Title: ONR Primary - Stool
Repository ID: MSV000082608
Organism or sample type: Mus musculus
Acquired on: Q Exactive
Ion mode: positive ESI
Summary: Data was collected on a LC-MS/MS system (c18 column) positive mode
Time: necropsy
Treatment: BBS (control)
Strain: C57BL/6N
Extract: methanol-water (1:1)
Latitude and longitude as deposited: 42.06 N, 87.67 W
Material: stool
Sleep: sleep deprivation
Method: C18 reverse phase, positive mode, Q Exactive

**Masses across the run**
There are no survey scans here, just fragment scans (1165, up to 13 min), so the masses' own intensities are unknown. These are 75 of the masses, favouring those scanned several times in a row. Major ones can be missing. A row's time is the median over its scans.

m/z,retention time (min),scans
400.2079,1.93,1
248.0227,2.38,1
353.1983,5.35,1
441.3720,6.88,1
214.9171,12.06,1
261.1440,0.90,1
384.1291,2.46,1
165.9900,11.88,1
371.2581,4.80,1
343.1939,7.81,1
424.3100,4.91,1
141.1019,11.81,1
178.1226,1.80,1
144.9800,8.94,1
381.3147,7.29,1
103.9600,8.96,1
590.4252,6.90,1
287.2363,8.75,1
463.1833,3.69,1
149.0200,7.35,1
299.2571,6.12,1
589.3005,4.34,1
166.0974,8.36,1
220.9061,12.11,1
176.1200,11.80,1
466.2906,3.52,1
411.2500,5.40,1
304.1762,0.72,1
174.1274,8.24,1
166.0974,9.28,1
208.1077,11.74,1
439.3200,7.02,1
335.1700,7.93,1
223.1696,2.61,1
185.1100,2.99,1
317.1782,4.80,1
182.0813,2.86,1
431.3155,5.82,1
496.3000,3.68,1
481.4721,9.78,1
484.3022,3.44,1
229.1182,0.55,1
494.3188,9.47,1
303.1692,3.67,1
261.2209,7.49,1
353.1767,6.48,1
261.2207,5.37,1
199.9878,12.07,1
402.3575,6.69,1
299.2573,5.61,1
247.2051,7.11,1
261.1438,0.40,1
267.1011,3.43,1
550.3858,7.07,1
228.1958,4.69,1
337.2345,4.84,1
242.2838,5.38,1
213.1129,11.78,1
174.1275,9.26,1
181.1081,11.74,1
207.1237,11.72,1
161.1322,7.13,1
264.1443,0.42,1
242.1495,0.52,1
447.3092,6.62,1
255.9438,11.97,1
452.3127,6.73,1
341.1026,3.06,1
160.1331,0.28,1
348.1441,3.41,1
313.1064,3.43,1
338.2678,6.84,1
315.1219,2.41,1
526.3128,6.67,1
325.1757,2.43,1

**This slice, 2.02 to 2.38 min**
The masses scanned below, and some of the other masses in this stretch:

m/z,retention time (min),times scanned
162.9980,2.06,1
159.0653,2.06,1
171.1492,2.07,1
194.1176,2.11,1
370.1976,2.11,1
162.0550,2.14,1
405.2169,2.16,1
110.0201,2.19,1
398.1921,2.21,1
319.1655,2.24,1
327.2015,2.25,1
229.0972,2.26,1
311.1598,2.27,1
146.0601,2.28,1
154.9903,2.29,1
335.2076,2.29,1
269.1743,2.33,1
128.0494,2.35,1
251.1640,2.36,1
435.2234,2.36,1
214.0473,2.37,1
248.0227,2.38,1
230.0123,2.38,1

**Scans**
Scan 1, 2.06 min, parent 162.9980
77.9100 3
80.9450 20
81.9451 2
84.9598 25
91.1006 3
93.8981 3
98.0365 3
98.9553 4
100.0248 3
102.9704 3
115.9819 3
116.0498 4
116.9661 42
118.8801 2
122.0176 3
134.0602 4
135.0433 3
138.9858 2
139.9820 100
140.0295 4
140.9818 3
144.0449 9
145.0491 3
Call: Reads as inorganic or metal-containing ion. Estimated probability 0.80.

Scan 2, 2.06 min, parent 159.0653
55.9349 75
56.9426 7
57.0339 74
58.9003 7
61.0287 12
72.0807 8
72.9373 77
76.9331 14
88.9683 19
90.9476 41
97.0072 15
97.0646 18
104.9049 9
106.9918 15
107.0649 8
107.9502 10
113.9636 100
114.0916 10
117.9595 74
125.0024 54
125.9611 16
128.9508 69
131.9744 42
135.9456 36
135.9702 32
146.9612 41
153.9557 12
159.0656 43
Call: Tentative composition C7H11O4+. This scan alone may not settle the call. Some main peaks are unassigned, so the spectrum may be mixed.

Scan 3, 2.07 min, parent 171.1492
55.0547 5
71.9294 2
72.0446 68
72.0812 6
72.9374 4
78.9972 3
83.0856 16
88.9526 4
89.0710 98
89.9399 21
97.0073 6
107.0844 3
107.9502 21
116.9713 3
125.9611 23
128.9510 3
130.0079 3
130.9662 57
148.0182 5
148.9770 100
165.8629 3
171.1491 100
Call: Tentative composition C9H19N2O+.

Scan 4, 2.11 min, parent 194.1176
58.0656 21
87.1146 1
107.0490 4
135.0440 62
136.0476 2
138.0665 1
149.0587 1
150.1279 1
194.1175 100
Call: C11H16NO2+; most likely C11H16NO2 as [M]+. No structure assigned. Estimated probability 0.88.
Chance of each structure for C11H16NO2 [M]+:
  0.50 (4-carboxyphenyl)methyl-trimethylazanium, C[N+](C)(C)Cc1ccc(C(=O)O)cc1
  0.06 (3-carboxyphenyl)methyl-trimethylazanium, C[N+](C)(C)Cc1cccc(C(=O)O)c1
  0.44 other
Fragment ions:
  194.1175 C11H16NO2+ (precursor)
  135.0440 C8H7O2+ loss of C3H9N
  107.0490 C7H7O+ loss of C4H9NO
  58.0656 C3H8N+ loss of C8H8O2

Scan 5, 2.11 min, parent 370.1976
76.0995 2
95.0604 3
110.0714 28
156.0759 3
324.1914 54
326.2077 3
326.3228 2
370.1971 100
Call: C17H28N3O6+; most likely C17H27N3O6 as [M+H]+. No structure assigned. Estimated probability 0.88. Class: Carboxylic acids and derivatives.
Chance of each structure for C17H27N3O6 [M+H]+:
  0.09 O=C(O)CCCCCCCCC(O)C(=O)NC(Cc1cnc[nH]1)C(=O)O (in silico)
  0.05 O=C(O)CCCCCCCC(O)CC(=O)NC(Cc1cnc[nH]1)C(=O)O (in silico)
  0.86 other
Fragment ions:
  370.1971 C17H28N3O6+ (precursor)
  326.2077 C16H28N3O4+ loss of CO2
  324.1914 C16H26N3O4+ loss of CH2O2
  156.0759 C6H10N3O2+
  110.0714 C5H8N3+
  95.0604 C5H7N2+

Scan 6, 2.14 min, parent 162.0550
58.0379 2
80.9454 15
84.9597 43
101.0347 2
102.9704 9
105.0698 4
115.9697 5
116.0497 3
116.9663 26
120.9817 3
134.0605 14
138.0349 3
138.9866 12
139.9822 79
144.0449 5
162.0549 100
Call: Tentative composition C9H8NO2+. May be an in-source fragment. Some main peaks are unassigned, so the spectrum may be mixed.

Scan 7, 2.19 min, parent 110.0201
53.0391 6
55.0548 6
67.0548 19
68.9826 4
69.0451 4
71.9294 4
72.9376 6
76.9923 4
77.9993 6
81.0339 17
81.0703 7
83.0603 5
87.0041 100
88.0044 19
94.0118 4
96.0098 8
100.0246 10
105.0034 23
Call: Reads as inorganic or metal-containing ion. This scan alone may not settle the call. Estimated probability 0.90.

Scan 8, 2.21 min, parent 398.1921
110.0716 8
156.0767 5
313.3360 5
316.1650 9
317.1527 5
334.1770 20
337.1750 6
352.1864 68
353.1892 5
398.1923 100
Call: Tentative composition C18H28N3O7+. Estimated probability 0.64.
Fragment ions:
  398.1923 C18H28N3O7+ (precursor)
  352.1864 C17H26N3O5+ loss of CH2O2
  337.1750 C17H25N2O5+ loss of CH3NO2
  334.1770 C17H24N3O4+ loss of CH2O2 + H2O
  316.1650 C17H22N3O3+
  156.0767 C6H10N3O2+
  110.0716 C5H8N3+

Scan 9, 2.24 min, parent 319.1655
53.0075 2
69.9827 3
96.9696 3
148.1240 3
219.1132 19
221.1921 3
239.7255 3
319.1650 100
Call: Tentative composition C17H23N2O4+. This scan alone may not settle the call. Estimated probability 0.70.
Fragment ions:
  319.1650 C17H23N2O4+ (precursor)
  219.1132 C12H15N2O2+ loss of C5H8O2
  148.1240 C11H16+•

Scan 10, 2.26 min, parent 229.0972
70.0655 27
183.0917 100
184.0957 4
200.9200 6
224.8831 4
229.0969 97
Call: C13H13N2O2+; most likely C13H12N2O2 as [M+H]+. No structure assigned. Estimated probability 0.90.
Fragment ions:
  229.0969 C13H13N2O2+ (precursor)
  183.0917 C12H11N2+ loss of CH2O2
  70.0655 C4H8N+ loss of C9H5NO2

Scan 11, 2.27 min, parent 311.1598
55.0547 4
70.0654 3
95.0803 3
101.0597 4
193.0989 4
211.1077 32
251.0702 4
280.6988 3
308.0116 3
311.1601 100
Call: Low-mass fragments fit 101.0597 C5H9O2+, 70.0654 C4H8N+, 55.0547 C4H7+. Tentative formulas, best first: C15H23N2O5+ 0.27. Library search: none.

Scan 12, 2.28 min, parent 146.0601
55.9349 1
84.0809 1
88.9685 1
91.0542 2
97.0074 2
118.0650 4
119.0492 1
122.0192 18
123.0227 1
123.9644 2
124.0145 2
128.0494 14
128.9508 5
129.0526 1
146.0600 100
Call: The ion is C9H8NO+.

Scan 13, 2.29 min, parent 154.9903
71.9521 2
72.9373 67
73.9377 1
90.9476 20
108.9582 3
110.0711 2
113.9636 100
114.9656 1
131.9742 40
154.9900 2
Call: Reads as inorganic or metal-containing ion. Estimated probability 0.80.

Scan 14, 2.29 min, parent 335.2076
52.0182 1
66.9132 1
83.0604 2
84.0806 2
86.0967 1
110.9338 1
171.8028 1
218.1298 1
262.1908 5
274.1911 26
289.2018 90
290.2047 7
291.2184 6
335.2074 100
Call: Losses from the precursor: CH2O2 to 289.2018. Tentative formulas, best first: C17H27N4O3+ 0.87. The first would be C17H26N4O3 as [M+H]+. Assuming C17H27N4O3+: peaks explained: 291.2184 C16H27N4O+, 289.2018 C16H25N4O+, 274.1911 C16H24N3O+, 262.1908 C15H24N3O+. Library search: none.

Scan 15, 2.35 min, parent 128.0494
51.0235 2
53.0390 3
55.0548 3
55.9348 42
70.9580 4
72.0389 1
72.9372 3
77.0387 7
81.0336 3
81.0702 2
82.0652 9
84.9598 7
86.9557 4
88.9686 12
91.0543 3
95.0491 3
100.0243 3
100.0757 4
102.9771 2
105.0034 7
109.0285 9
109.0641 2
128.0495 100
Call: The ion is C9H6N+. Another ion of the same compound would help confirm this.

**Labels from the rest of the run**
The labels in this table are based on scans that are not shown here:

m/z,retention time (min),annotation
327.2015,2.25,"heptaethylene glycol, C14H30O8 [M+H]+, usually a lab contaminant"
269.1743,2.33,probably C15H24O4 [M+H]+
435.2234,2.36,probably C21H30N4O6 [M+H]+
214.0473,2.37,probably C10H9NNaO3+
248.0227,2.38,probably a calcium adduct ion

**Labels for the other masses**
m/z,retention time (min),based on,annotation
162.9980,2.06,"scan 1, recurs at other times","probably an inorganic or metal-containing ion (perhaps background, or a peak's tail)"
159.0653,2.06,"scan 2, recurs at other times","tentatively C7H11O4+ (the spectrum may be mixed) (perhaps background, or a peak's tail)"
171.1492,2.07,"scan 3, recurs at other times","tentatively C9H19N2O+ (perhaps background, or a peak's tail)"
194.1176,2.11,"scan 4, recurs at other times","probably C11H16NO2 [M]+ (perhaps background, or a peak's tail)"
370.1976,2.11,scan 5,probably C17H27N3O6 [M+H]+
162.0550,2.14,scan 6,tentatively C9H8NO2+ (the spectrum may be mixed)
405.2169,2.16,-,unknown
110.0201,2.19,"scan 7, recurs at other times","probably an inorganic or metal-containing ion (perhaps background, or a peak's tail)"
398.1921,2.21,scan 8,tentatively C18H28N3O7+
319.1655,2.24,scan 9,tentatively C17H23N2O4+
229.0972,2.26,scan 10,probably C13H12N2O2 [M+H]+
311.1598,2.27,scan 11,unknown
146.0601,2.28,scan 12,probably C9H8NO+
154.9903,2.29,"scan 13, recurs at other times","probably an inorganic or metal-containing ion (perhaps background, or a peak's tail)"
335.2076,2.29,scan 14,unknown
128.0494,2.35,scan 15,probably C9H6N+
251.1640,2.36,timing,probably [M+H-H2O]+ of the molecule that gives 269.1743 (C15H24O4)
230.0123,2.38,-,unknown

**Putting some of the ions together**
- At 2.33 min, 2 masses probably come from one molecule, C15H24O4: 269.1743 [M+H]+ and 251.1640 [M+H-H2O]+.